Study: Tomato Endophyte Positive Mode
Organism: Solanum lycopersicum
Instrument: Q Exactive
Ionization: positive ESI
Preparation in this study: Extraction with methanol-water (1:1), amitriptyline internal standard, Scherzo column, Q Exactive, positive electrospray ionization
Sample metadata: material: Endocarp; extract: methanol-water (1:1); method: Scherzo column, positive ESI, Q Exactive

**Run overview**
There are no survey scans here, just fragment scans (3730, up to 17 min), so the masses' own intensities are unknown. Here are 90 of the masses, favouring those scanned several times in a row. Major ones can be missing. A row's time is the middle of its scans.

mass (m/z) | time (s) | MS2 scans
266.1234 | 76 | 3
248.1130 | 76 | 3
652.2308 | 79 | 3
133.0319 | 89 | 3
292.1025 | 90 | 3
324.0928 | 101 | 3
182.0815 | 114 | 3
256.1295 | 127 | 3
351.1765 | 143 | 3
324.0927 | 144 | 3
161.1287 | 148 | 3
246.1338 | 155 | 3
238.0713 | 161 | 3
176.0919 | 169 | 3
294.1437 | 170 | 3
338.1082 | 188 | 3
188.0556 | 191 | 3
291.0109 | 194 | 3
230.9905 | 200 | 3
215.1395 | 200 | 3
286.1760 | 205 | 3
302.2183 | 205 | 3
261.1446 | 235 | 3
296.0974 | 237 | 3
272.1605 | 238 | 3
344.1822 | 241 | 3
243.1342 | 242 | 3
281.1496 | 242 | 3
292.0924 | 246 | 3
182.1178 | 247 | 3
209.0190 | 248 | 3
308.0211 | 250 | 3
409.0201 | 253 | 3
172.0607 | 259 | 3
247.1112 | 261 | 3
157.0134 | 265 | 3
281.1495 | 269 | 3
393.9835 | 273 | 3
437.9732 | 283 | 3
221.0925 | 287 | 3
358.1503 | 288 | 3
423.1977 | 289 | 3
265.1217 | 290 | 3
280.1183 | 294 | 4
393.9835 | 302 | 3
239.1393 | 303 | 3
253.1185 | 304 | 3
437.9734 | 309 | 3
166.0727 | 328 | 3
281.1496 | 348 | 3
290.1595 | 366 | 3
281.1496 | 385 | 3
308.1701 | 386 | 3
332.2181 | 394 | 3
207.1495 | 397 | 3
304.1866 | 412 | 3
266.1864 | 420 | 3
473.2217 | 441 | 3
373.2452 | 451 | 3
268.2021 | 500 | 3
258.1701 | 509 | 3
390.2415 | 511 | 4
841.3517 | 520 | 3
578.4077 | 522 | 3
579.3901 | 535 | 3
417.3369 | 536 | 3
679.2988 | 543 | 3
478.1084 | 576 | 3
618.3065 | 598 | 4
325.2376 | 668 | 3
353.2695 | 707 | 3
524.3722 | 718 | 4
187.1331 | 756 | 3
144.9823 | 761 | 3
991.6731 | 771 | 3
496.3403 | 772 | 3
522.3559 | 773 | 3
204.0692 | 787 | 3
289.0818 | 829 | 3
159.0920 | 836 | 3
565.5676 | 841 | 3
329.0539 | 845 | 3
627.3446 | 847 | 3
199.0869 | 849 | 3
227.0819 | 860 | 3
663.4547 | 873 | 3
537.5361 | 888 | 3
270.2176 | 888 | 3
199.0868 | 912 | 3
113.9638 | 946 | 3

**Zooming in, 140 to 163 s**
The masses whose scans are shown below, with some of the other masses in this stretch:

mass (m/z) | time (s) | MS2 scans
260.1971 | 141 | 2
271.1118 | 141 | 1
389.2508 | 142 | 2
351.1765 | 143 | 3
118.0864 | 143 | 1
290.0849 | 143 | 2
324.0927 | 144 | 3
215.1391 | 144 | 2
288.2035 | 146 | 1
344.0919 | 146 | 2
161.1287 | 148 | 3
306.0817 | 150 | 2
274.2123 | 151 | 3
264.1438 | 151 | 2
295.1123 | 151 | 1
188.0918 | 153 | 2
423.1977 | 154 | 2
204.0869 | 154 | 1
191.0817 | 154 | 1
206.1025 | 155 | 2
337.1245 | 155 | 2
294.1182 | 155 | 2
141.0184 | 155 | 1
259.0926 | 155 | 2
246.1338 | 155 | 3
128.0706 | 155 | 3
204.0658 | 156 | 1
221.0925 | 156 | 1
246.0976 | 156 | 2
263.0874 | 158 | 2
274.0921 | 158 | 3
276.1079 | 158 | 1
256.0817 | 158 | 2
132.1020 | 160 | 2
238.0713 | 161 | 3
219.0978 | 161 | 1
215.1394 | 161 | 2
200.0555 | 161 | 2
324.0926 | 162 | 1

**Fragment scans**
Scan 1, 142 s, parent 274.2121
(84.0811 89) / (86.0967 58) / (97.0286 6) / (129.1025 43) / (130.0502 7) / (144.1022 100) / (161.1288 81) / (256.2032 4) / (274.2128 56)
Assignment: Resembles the [M+H]+ spectrum of H-Lys-Leu-OH (CC(C)CC(NC(=O)C(N)CCCCN)C(=O)O, m/z 260.1969); the precursor differs by +CH2. Likely C13H27N3O3, observed as [M+H]+. Most simply one more CH2 (methylated form or homolog), position undetermined. The formula is firmer than the structure.
Annotated peaks: 274.2128 C13H28N3O3+ (precursor); 256.2032 C13H26N3O2+ (loss of H2O); 161.1288 C7H17N2O2+ (loss of C6H11NO); 144.1022 C7H14NO2+ (loss of C6H14N2O); 130.0502 C5H8NO3+ (loss of C8H20N2); 129.1025 C6H13N2O+ (loss of C7H15NO2); 86.0967 C5H12N+ (loss of C8H16N2O3); 84.0811 C5H10N+ (loss of C8H18N2O3)

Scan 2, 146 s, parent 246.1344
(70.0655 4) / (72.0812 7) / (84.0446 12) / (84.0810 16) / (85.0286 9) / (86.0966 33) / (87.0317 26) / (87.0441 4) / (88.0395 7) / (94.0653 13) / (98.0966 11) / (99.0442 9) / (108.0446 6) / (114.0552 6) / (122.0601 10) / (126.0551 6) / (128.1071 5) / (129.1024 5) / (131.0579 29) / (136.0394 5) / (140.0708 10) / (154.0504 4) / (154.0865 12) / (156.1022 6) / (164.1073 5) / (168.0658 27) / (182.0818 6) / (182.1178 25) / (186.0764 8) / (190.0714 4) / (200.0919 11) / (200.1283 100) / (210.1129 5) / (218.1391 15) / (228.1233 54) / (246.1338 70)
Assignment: Ion formula C11H20NO5+; adduct and structure open. Likely class: Carboxylic acids and derivatives.
Annotated peaks: 246.1338 C11H20NO5+ (precursor); 228.1233 C11H18NO4+ (loss of H2O); 218.1391 C10H20NO4+ (loss of CO); 210.1129 C11H16NO3+ (loss of 2 H2O); 200.1283 C10H18NO3+ (loss of CH2O2); 200.0919 C9H14NO4+ (loss of C2H6O); 190.0714 C7H12NO5+ (loss of C4H8); 186.0764 C8H12NO4+ (loss of C3H8O); 182.1178 C10H16NO2+ (loss of CH2O2 + H2O); 182.0818 C9H12NO3+; 168.0658 C8H10NO3+; 164.1073 C10H14NO+; 156.1022 C8H14NO2+ (loss of C3H6O3); 154.0865 C8H12NO2+ (loss of C3H8O3); 140.0708 C7H10NO2+ (loss of C4H10O3); 128.1071 C7H14NO+ (loss of C4H6O4); 126.0551 C6H8NO2+ (loss of C5H12O3); 122.0601 C7H8NO+; 114.0552 C5H8NO2+ (loss of C6H12O3); 108.0446 C6H6NO+; 99.0442 C5H7O2+ (loss of C6H13NO3); 98.0966 C6H12N+ (loss of C5H8O5); 94.0653 C6H8N+ (loss of C5H12O5); 88.0395 C3H6NO2+ (loss of C8H14O3); 87.0441 C4H7O2+ (loss of C7H13NO3); 86.0966 C5H12N+ (loss of C6H8O5); 85.0286 C4H5O2+ (loss of C7H15NO3); 84.0810 C5H10N+ (loss of C6H10O5); 84.0446 C4H6NO+ (loss of C7H14O4); 72.0812 C4H10N+ (loss of C7H10O5); 70.0655 C4H8N+ (loss of C7H12O5)

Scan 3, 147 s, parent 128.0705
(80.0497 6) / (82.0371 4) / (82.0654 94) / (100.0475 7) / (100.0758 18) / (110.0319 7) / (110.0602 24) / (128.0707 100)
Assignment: Ion formula C6H10NO2+; adduct and structure open.
Annotated peaks: 128.0707 C6H10NO2+ (precursor); 110.0602 C6H8NO+ (loss of H2O); 100.0758 C5H10NO+ (loss of CO); 82.0654 C5H8N+ (loss of CH2O2); 80.0497 C5H6N+ (loss of CH4O2)

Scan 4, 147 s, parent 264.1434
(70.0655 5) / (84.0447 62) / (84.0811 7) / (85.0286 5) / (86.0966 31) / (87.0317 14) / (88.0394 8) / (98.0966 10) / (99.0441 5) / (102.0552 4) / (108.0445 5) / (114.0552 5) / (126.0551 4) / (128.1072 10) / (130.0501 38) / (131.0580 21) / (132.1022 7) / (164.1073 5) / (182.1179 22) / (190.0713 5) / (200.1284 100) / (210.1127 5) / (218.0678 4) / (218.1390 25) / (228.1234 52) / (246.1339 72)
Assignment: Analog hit: a known compound | CC(C)CC(NC(C=O)C(O)C(O)C(O)CO)C(=O)O | [M+H]+ | delta -30.0106 | -CH2O. Ion C11H22NO6+, neutral C11H21NO6. The scaffold is a hypothesis.
Annotated peaks: 246.1339 C11H20NO5+ (loss of H2O); 228.1234 C11H18NO4+ (loss of 2 H2O); 218.1390 C10H20NO4+ (loss of CH2O2); 210.1127 C11H16NO3+ (loss of 3 H2O); 200.1284 C10H18NO3+ (loss of CH2O2 + H2O); 190.0713 C7H12NO5+ (loss of C4H10O); 182.1179 C10H16NO2+; 164.1073 C10H14NO+; 132.1022 C6H14NO2+ (loss of C5H8O4); 130.0501 C5H8NO3+ (loss of C6H14O3); 128.1072 C7H14NO+ (loss of C4H8O5); 126.0551 C6H8NO2+; 114.0552 C5H8NO2+ (loss of C6H14O4); 99.0441 C5H7O2+ (loss of C6H15NO4); 98.0966 C6H12N+ (loss of C5H10O6); 88.0394 C3H6NO2+ (loss of C8H16O4); 86.0966 C5H12N+ (loss of C6H10O6); 85.0286 C4H5O2+ (loss of C7H17NO4); 84.0447 C4H6NO+ (loss of C7H16O5)

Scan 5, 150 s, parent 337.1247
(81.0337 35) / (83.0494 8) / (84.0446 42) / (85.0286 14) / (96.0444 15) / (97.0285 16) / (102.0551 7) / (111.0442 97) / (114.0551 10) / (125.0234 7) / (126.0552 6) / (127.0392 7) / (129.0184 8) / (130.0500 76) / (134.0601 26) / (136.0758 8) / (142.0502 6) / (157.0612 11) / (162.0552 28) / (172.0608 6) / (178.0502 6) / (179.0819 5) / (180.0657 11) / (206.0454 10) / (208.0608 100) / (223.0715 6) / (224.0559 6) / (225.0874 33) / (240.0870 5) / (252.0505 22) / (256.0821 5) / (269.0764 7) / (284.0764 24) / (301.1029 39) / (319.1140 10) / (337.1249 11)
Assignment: Ion C12H21N2O9+, likely [M+H]+ of C12H20N2O9; structure open.
Annotated peaks: 337.1249 C12H21N2O9+ (precursor); 319.1140 C12H19N2O8+ (loss of H2O); 301.1029 C12H17N2O7+ (loss of 2 H2O); 284.0764 C12H14NO7+ (loss of 2 H2O + NH3); 269.0764 C11H13N2O6+; 256.0821 C11H14NO6+; 252.0505 C11H10NO6+; 240.0870 C11H14NO5+; 225.0874 C10H13N2O4+; 224.0559 C10H10NO5+; 223.0715 C10H11N2O4+; 208.0608 C10H10NO4+; 206.0454 C10H8NO4+; 180.0657 C9H10NO3+; 179.0819 C9H11N2O2+; 178.0502 C9H8NO3+; 172.0608 C7H10NO4+ (loss of C5H11NO5); 162.0552 C9H8NO2+; 157.0612 C6H9N2O3+ (loss of C6H12O6); 142.0502 C6H8NO3+ (loss of C6H13NO6); 136.0758 C8H10NO+; 134.0601 C8H8NO+; 130.0500 C5H8NO3+; 129.0184 C5H5O4+; 127.0392 C6H7O3+; 126.0552 C6H8NO2+; 125.0234 C6H5O3+; 114.0551 C5H8NO2+; 111.0442 C6H7O2+; 102.0551 C4H8NO2+; 97.0285 C5H5O2+; 96.0444 C5H6NO+; 85.0286 C4H5O2+; 84.0446 C4H6NO+; 83.0494 C5H7O+; 81.0337 C5H5O+

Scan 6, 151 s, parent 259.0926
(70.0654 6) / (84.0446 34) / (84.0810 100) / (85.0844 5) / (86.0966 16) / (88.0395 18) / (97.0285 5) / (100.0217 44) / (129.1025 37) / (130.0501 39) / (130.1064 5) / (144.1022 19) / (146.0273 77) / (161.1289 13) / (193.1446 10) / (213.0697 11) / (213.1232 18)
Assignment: Neutral losses: C5H7NO3 to 130.0501. By mass alone: 144.1022 C7H14NO2+, 130.0501 C5H8NO3+, 129.1025 C6H13N2O+, 88.0395 C3H6NO2+, 86.0966 C5H12N+, 84.0810 C5H10N+, 84.0446 C4H6NO+, 70.0654 C4H8N+. Often a marker: 86.0966 (leucine or isoleucine immonium), 84.0810 (lysine or pipecolate immonium), 84.0446 (glutamate or glutamine fragment); isomers are possible. No formula scored well. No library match.

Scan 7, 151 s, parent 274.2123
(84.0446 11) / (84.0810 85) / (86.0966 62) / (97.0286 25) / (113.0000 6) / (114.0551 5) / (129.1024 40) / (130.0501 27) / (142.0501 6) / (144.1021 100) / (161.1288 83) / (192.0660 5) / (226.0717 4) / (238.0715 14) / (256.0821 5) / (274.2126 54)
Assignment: Ion C13H28N3O3+, likely [M+H]+ of C13H27N3O3; structure open. Likely class: Carboxylic acids and derivatives.
Annotated peaks: 274.2126 C13H28N3O3+ (precursor); 161.1288 C7H17N2O2+ (loss of C6H11NO); 144.1021 C7H14NO2+ (loss of C6H14N2O); 142.0501 C6H8NO3+; 130.0501 C5H8NO3+ (loss of C8H20N2); 129.1024 C6H13N2O+ (loss of C7H15NO2); 114.0551 C5H8NO2+ (loss of C8H20N2O); 97.0286 C5H5O2+; 86.0966 C5H12N+ (loss of C8H16N2O3); 84.0810 C5H10N+ (loss of C8H18N2O3); 84.0446 C4H6NO+ (loss of C9H22N2O2)

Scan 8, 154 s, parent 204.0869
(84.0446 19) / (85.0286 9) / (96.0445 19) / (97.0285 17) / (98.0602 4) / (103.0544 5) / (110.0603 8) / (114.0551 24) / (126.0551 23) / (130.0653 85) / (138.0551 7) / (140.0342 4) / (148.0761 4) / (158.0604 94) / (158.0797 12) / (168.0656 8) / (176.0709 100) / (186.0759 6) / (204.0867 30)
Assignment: Ion formula C8H14NO5+; adduct and structure open. Some main peaks are unassigned, so the spectrum may be mixed.

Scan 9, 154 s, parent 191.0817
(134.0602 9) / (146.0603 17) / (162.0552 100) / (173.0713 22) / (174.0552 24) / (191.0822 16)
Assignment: Ion C10H11N2O2+, likely [M+H]+ of C10H10N2O2; structure open.
Annotated peaks: 191.0822 C10H11N2O2+ (precursor); 174.0552 C10H8NO2+ (loss of NH3); 173.0713 C10H9N2O+ (loss of H2O); 162.0552 C9H8NO2+ (loss of CH3N); 146.0603 C9H8NO+ (loss of CH3NO); 134.0602 C8H8NO+ (loss of C2H3NO)

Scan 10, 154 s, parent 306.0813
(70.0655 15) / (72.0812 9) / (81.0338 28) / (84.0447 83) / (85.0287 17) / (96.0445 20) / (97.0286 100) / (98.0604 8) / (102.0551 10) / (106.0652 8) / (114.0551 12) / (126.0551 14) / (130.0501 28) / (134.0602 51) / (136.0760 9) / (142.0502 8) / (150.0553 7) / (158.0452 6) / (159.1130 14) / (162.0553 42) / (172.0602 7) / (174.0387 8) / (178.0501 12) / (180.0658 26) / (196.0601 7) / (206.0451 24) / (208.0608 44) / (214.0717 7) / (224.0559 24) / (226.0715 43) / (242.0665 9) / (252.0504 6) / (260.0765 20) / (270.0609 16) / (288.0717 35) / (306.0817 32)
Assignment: Reads as calcium adduct ion (CaC5H20N3O9+).

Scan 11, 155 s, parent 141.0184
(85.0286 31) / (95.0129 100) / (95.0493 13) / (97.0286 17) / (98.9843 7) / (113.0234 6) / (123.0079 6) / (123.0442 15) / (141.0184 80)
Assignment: Ion formula C6H5O4+; adduct and structure open.
Annotated peaks: 141.0184 C6H5O4+ (precursor); 113.0234 C5H5O3+ (loss of CO); 97.0286 C5H5O2+ (loss of CO2); 95.0129 C5H3O2+ (loss of CH2O2); 85.0286 C4H5O2+ (loss of C2O2)
Possible structures for C6H4O4 [M+H]+ (probability): 3,5-dihydroxycyclohexa-3,5-diene-1,2-dione, O=C1C=C(O)C=C(O)C1=O, p=18%; Plantarone, O=c1cc2oc(c1)OOC2, p=4%; not listed, p=78%

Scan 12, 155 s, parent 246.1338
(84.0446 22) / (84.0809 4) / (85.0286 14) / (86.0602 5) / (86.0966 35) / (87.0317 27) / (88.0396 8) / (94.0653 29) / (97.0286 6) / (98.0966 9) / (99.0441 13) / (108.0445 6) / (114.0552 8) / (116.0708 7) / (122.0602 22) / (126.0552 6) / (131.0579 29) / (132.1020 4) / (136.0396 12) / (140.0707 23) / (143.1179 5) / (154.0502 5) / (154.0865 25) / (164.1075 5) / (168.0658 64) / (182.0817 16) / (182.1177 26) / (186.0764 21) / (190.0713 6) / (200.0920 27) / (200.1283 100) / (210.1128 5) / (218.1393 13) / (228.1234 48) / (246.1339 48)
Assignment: Elutes with scan 4, and the two masses fit one molecule, C11H21NO6, as [M+H]+ there and [M+H-H2O]+ here. So this ion is probably C11H20NO5+.
Annotated peaks: 246.1339 C11H20NO5+ (precursor); 228.1234 C11H18NO4+ (loss of H2O); 218.1393 C10H20NO4+ (loss of CO); 210.1128 C11H16NO3+ (loss of 2 H2O); 200.1283 C10H18NO3+ (loss of CH2O2); 200.0920 C9H14NO4+ (loss of C2H6O); 190.0713 C7H12NO5+ (loss of C4H8); 186.0764 C8H12NO4+ (loss of C3H8O); 182.1177 C10H16NO2+ (loss of CH2O2 + H2O); 182.0817 C9H12NO3+; 168.0658 C8H10NO3+; 164.1075 C10H14NO+; 154.0865 C8H12NO2+ (loss of C3H8O3); 140.0707 C7H10NO2+ (loss of C4H10O3); 132.1020 C6H14NO2+ (loss of C5H6O3); 126.0552 C6H8NO2+ (loss of C5H12O3); 122.0602 C7H8NO+; 116.0708 C5H10NO2+ (loss of C6H10O3); 114.0552 C5H8NO2+ (loss of C6H12O3); 108.0445 C6H6NO+; 99.0441 C5H7O2+ (loss of C6H13NO3); 98.0966 C6H12N+ (loss of C5H8O5); 97.0286 C5H5O2+ (loss of C6H15NO3); 94.0653 C6H8N+ (loss of C5H12O5); 88.0396 C3H6NO2+ (loss of C8H14O3); 86.0966 C5H12N+ (loss of C6H8O5); 86.0602 C4H8NO+ (loss of C7H12O4); 85.0286 C4H5O2+ (loss of C7H15NO3); 84.0809 C5H10N+ (loss of C6H10O5); 84.0446 C4H6NO+ (loss of C7H14O4)

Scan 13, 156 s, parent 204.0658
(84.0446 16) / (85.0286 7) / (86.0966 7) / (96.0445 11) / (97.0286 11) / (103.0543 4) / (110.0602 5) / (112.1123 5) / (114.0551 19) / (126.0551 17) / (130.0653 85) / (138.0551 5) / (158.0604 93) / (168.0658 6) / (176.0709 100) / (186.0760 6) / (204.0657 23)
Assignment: Ion formula C11H10NO3+; adduct and structure open. Likely class: Quinolines and derivatives.
Annotated peaks: 204.0657 C11H10NO3+ (precursor); 176.0709 C10H10NO2+ (loss of CO); 158.0604 C10H8NO+ (loss of CH2O2); 138.0551 C7H8NO2+ (loss of C4H2O); 130.0653 C9H8N+ (loss of C2H2O3); 103.0543 C8H7+ (loss of C3H3NO3); 97.0286 C5H5O2+ (loss of C6H5NO); 96.0445 C5H6NO+ (loss of C6H4O2); 85.0286 C4H5O2+ (loss of C7H5NO); 84.0446 C4H6NO+ (loss of C7H4O2)

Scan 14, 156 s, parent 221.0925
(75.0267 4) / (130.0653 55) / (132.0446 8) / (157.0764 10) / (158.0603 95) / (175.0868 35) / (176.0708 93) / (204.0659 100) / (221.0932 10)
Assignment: Tentatively Oxindolylalanine, NC(CC1C(=O)Nc2ccccc21)C(=O)O (C11H12N2O3, [M+H]+).
Annotated peaks: 221.0932 C11H13N2O3+ (precursor); 204.0659 C11H10NO3+ (loss of NH3); 176.0708 C10H10NO2+ (loss of CH3NO); 175.0868 C10H11N2O+ (loss of CH2O2); 158.0603 C10H8NO+ (loss of CH5NO2); 157.0764 C10H9N2+ (loss of CH2O2 + H2O); 132.0446 C8H6NO+ (loss of C3H7NO2); 130.0653 C9H8N+ (loss of C2H5NO3)
Possible structures for C11H12N2O3 [M+H]+ (probability): Oxindolylalanine, NC(CC1C(=O)Nc2ccccc21)C(=O)O, p=60%; 2-amino-3-(5-hydroxy-1H-indol-4-yl)propanoic acid, NC(Cc1c(O)ccc2[nH]ccc12)C(=O)O, p=4%; 3-(4-oxo-2,3-dihydro-1H-quinazolin-2-yl)propanoic acid, O=C(O)CCC1NC(=O)c2ccccc2N1, p=3%; not listed, p=33%

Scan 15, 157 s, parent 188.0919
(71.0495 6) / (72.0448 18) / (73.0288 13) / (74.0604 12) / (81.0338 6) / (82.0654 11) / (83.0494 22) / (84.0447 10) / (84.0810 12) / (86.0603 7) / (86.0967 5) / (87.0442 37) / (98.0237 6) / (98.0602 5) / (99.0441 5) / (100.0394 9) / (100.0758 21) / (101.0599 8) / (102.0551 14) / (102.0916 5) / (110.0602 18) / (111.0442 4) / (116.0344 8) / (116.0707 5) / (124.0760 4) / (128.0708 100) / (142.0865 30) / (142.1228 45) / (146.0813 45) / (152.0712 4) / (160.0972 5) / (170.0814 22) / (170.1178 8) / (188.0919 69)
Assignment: Ion formula C8H14NO4+; adduct and structure open.
Annotated peaks: 188.0919 C8H14NO4+ (precursor); 170.0814 C8H12NO3+ (loss of H2O); 160.0972 C7H14NO3+ (loss of CO); 152.0712 C8H10NO2+ (loss of 2 H2O); 146.0813 C6H12NO3+ (loss of C2H2O); 142.0865 C7H12NO2+ (loss of CH2O2); 128.0708 C6H10NO2+ (loss of C2H4O2); 124.0760 C7H10NO+ (loss of CH2O2 + H2O); 116.0707 C5H10NO2+ (loss of C3H4O2); 116.0344 C4H6NO3+ (loss of C4H8O); 111.0442 C6H7O2+ (loss of C2H7NO2); 110.0602 C6H8NO+ (loss of C2H6O3); 102.0916 C5H12NO+ (loss of C3H2O3); 102.0551 C4H8NO2+ (loss of C4H6O2); 101.0599 C5H9O2+ (loss of C3H5NO2); 100.0758 C5H10NO+ (loss of C3H4O3); 100.0394 C4H6NO2+ (loss of C4H8O2); 99.0441 C5H7O2+ (loss of C3H7NO2); 98.0602 C5H8NO+ (loss of C3H6O3); 98.0237 C4H4NO2+ (loss of C4H10O2); 87.0442 C4H7O2+ (loss of C4H7NO2); 86.0967 C5H12N+ (loss of C3H2O4); 86.0603 C4H8NO+ (loss of C4H6O3); 84.0810 C5H10N+ (loss of C3H4O4); 84.0447 C4H6NO+ (loss of C4H8O3); 83.0494 C5H7O+ (loss of C3H7NO3); 82.0654 C5H8N+ (loss of C3H6O4); 81.0338 C5H5O+ (loss of C3H9NO3); 74.0604 C3H8NO+ (loss of C5H6O3); 73.0288 C3H5O2+ (loss of C5H9NO2); 72.0448 C3H6NO+ (loss of C5H8O3); 71.0495 C4H7O+ (loss of C4H7NO3)

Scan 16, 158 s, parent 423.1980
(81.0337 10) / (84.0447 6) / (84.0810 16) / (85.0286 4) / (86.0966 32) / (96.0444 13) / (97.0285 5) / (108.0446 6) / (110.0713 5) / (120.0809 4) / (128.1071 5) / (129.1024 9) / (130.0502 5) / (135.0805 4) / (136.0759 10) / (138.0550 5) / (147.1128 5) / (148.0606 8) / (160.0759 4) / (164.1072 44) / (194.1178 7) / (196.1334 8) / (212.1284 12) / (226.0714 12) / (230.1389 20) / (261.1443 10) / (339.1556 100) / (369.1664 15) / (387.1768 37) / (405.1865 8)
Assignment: Ion C17H31N2O10+, likely [M+H]+ of C17H30N2O10; structure open. Likely class: Carboxylic acids and derivatives.
Annotated peaks: 405.1865 C17H29N2O9+ (loss of H2O); 387.1768 C17H27N2O8+ (loss of 2 H2O); 369.1664 C17H25N2O7+ (loss of 3 H2O); 339.1556 C16H23N2O6+; 261.1443 C11H21N2O5+ (loss of C6H10O5); 230.1389 C11H20NO4+ (loss of C6H11NO6); 226.0714 C10H12NO5+; 212.1284 C11H18NO3+; 196.1334 C11H18NO2+; 194.1178 C11H16NO2+; 164.1072 C10H14NO+; 160.0759 C10H10NO+; 148.0606 C5H10NO4+; 147.1128 C6H15N2O2+; 138.0550 C7H8NO2+; 136.0759 C8H10NO+; 135.0805 C9H11O+; 130.0502 C5H8NO3+; 129.1024 C6H13N2O+; 128.1071 C7H14NO+; 120.0809 C8H10N+; 108.0446 C6H6NO+; 97.0285 C5H5O2+; 96.0444 C5H6NO+; 86.0966 C5H12N+; 85.0286 C4H5O2+; 84.0810 C5H10N+; 84.0447 C4H6NO+; 81.0337 C5H5O+
Possible structures for C17H30N2O10 [M+H]+ (probability): N-Fructosyl isoleucylglutamate, CCC(C)C(NCC1(O)OCC(O)C(O)C1O)C(=O)NC(CCC(=O)O)C(=O)O, p=14%; CC(C)CC(NCC(=O)C(O)C(O)C(O)CO)C(=O)NC(CCC(=O)O)C(=O)O (in silico), p=10%; not listed, p=76%

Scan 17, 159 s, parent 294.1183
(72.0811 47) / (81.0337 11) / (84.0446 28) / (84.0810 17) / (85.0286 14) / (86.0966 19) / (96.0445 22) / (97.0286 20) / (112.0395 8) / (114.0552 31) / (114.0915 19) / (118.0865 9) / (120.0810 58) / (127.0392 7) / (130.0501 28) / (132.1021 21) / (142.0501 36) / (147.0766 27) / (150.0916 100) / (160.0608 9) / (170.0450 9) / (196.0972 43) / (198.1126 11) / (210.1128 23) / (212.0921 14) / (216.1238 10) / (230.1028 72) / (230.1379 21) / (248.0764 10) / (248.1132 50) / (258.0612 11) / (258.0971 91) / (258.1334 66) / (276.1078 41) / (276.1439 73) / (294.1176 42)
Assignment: Ion C11H20NO8+, likely [M+H]+ of C11H19NO8; structure open. Likely class: Carboxylic acids and derivatives.
Annotated peaks: 294.1176 C11H20NO8+ (precursor); 276.1078 C11H18NO7+ (loss of H2O); 258.0971 C11H16NO6+ (loss of 2 H2O); 248.1132 C10H18NO6+ (loss of CH2O2); 248.0764 C9H14NO7+ (loss of C2H6O); 230.1028 C10H16NO5+ (loss of CH2O2 + H2O); 216.1238 C10H18NO4+ (loss of CH2O4); 212.0921 C10H14NO4+; 198.1126 C10H16NO3+ (loss of CH4O5); 196.0972 C10H14NO3+; 160.0608 C6H10NO4+ (loss of C5H10O4); 150.0916 C9H12NO+; 142.0501 C6H8NO3+ (loss of C5H12O5); 132.1021 C6H14NO2+ (loss of C5H6O6); 130.0501 C5H8NO3+ (loss of C6H12O5); 127.0392 C6H7O3+ (loss of C5H13NO5); 120.0810 C8H10N+; 118.0865 C5H12NO2+ (loss of C6H8O6); 114.0915 C6H12NO+ (loss of C5H8O7); 114.0552 C5H8NO2+ (loss of C6H12O6); 112.0395 C5H6NO2+ (loss of C6H14O6); 97.0286 C5H5O2+ (loss of C6H15NO6); 96.0445 C5H6NO+ (loss of C6H14O7); 86.0966 C5H12N+; 85.0286 C4H5O2+; 84.0810 C5H10N+; 84.0446 C4H6NO+; 81.0337 C5H5O+; 72.0811 C4H10N+
Possible structures for C11H19NO8 [M+H]+ (probability): CC(C)C(NC(=O)C1OC(O)C(O)C(O)C1O)C(=O)O (in silico), p=17%; CC(C)C(NC(=O)C(O)C(O)C(O)C(O)C=O)C(=O)O (in silico), p=3%; not listed, p=80%

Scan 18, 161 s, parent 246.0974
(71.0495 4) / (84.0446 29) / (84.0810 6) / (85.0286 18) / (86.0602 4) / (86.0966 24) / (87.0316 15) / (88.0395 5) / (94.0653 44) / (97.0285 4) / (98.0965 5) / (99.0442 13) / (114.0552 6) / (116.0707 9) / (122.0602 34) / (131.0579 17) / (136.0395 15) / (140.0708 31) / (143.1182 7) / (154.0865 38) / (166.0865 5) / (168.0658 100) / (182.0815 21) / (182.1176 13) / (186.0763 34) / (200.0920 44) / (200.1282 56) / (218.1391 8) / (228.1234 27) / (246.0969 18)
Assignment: Ion C10H16NO6+, likely [M+H]+ of C10H15NO6; structure open. Likely class: Carboxylic acids and derivatives.
Annotated peaks: 246.0969 C10H16NO6+ (precursor); 200.0920 C9H14NO4+ (loss of CH2O2); 186.0763 C8H12NO4+ (loss of C2H4O2); 182.0815 C9H12NO3+ (loss of CH2O2 + H2O); 168.0658 C8H10NO3+ (loss of C2H6O3); 166.0865 C9H12NO2+ (loss of CH4O4); 154.0865 C8H12NO2+ (loss of C2H4O4); 140.0708 C7H10NO2+ (loss of C3H6O4); 136.0395 C7H6NO2+; 122.0602 C7H8NO+ (loss of C3H8O5); 116.0707 C5H10NO2+ (loss of C5H6O4); 114.0552 C5H8NO2+ (loss of C5H8O4); 99.0442 C5H7O2+ (loss of C5H9NO4); 98.0965 C6H12N+ (loss of C4H4O6); 97.0285 C5H5O2+ (loss of C5H11NO4); 94.0653 C6H8N+ (loss of C4H8O6); 88.0395 C3H6NO2+ (loss of C7H10O4); 86.0966 C5H12N+ (loss of C5H4O6); 86.0602 C4H8NO+ (loss of C6H8O5); 85.0286 C4H5O2+ (loss of C6H11NO4); 84.0810 C5H10N+ (loss of C5H6O6); 84.0446 C4H6NO+ (loss of C6H10O5); 71.0495 C4H7O+ (loss of C6H9NO5)
Possible structures for C10H15NO6 [M+H]+ (probability): O=C(O)CCC(C(=O)O)N1CCCC1C(=O)O, p=25%; 2-(4-oxopentanoylamino)pentanedioic acid, CC(=O)CCC(=O)NC(CCC(=O)O)C(=O)O, p=4%; not listed, p=71%

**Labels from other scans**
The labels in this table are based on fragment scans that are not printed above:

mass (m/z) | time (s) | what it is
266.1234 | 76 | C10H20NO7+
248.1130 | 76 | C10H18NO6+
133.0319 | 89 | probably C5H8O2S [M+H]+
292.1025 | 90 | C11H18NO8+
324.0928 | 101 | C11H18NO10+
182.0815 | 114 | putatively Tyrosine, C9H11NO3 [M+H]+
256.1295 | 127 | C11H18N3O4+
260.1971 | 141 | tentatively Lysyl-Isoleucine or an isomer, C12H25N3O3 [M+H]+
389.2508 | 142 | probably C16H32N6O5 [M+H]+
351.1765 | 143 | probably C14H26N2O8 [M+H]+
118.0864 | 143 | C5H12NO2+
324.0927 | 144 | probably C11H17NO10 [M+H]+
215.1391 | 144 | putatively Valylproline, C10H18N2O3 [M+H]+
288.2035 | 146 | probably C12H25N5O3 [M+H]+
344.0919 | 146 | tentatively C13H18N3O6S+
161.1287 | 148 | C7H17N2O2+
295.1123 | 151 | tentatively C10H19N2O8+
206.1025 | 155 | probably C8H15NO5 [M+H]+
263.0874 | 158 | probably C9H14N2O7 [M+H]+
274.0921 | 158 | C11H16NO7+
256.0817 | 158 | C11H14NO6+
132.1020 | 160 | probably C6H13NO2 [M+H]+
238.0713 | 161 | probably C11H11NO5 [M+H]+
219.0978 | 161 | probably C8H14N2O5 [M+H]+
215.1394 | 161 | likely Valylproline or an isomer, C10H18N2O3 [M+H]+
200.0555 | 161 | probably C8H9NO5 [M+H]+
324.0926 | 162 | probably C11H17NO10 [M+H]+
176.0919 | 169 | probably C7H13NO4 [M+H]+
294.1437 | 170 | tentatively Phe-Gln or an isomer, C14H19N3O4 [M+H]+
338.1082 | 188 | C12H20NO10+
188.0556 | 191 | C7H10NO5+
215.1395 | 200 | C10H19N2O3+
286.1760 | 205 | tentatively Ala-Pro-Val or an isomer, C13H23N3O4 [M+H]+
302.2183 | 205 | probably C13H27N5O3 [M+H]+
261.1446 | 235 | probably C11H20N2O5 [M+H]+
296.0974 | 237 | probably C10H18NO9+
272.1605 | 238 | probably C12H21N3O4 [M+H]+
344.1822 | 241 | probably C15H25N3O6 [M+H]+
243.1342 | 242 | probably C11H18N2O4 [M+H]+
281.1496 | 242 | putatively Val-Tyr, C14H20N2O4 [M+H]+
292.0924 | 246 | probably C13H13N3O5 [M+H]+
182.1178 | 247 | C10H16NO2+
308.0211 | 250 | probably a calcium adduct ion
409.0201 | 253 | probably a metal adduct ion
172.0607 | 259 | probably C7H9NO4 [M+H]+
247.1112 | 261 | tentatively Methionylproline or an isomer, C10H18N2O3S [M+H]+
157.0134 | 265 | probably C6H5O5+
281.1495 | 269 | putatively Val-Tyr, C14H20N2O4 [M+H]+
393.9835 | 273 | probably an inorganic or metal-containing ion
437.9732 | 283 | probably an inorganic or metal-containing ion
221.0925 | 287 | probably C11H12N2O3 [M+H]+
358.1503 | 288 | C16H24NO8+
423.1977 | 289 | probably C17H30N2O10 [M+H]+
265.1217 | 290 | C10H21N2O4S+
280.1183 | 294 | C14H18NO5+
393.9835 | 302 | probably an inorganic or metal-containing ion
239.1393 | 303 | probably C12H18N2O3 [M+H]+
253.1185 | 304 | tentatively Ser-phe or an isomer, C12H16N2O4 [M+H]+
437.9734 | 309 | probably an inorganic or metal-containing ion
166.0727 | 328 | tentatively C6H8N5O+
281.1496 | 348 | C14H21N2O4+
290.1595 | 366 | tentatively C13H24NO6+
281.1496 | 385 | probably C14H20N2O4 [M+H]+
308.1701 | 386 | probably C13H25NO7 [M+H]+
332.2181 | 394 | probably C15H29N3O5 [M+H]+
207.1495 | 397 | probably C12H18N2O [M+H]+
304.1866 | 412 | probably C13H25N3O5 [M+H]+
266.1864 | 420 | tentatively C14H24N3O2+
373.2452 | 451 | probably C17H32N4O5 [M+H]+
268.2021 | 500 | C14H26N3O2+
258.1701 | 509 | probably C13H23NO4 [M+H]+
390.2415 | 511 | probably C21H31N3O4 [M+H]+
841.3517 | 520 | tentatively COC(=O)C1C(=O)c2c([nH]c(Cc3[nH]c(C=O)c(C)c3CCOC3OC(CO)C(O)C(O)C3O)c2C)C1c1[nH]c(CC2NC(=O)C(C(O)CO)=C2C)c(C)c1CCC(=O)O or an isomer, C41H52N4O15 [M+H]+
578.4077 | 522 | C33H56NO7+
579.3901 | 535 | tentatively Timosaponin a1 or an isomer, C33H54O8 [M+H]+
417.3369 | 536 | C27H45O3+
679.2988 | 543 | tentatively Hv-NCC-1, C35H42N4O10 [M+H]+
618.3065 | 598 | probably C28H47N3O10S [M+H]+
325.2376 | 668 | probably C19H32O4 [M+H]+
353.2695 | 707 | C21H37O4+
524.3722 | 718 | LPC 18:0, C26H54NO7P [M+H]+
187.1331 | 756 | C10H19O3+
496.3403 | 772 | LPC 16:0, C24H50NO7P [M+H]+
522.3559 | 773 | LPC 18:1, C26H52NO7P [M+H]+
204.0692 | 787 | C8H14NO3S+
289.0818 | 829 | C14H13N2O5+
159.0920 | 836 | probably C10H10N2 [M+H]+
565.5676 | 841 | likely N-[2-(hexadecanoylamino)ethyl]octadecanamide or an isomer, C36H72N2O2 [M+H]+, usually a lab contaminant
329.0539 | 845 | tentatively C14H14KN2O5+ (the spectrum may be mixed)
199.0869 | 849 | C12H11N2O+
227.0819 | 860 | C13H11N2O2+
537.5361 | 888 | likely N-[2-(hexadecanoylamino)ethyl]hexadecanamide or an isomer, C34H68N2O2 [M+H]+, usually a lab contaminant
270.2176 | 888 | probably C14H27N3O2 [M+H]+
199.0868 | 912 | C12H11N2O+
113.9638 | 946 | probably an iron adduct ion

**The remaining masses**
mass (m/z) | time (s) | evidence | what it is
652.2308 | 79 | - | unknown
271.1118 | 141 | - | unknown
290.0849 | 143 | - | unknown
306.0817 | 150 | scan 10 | probably a calcium adduct ion
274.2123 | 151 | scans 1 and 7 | probably C13H27N3O3 [M+H]+
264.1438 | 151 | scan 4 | probably C11H21NO6 [M+H]+
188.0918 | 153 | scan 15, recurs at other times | C8H14NO4+ (perhaps background, or a peak's tail)
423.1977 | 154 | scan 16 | probably C17H30N2O10 [M+H]+
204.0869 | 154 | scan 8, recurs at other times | probably C8H14NO5+ (the spectrum may be mixed) (perhaps background, or a peak's tail)
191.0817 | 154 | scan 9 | probably C10H10N2O2 [M+H]+
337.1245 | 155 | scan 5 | probably C12H20N2O9 [M+H]+
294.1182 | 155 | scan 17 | probably C11H19NO8 [M+H]+
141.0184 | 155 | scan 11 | C6H5O4+
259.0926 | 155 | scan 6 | unknown
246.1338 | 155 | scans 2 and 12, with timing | probably [M+H-H2O]+ of the molecule that gives 264.1438 (C11H21NO6)
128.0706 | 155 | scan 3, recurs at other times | C6H10NO2+ (perhaps background, or a peak's tail)
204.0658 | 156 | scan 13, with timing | probably [M+H-NH3]+ of the molecule that gives 221.0925 (tentatively Oxindolylalanine)
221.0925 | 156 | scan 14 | tentatively Oxindolylalanine, C11H12N2O3 [M+H]+
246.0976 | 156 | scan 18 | probably C10H15NO6 [M+H]+
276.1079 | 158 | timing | probably [M+H-H2O]+ of the molecule that gives 294.1182 (C11H19NO8)
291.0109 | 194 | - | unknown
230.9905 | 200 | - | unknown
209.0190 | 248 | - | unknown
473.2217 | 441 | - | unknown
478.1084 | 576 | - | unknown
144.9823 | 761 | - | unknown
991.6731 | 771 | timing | probably [2M+H]+ of the molecule that gives 496.3403 (LPC 16:0)
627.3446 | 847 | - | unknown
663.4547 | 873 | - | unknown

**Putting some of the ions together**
- At 151 s, 2 masses probably come from one molecule, C11H21NO6: 264.1438 [M+H]+ and 246.1338 [M+H-H2O]+.
- At 155 s, 2 masses probably come from one molecule, C11H19NO8: 294.1182 [M+H]+ and 276.1079 [M+H-H2O]+.
- At 156 s, 2 masses probably come from one molecule, tentatively Oxindolylalanine (C11H12N2O3): 221.0925 [M+H]+ and 204.0658 [M+H-NH3]+.
- At 772 s, 2 masses probably come from one molecule, LPC 16:0 (C24H50NO7P): 496.3403 [M+H]+ and 991.6731 [2M+H]+.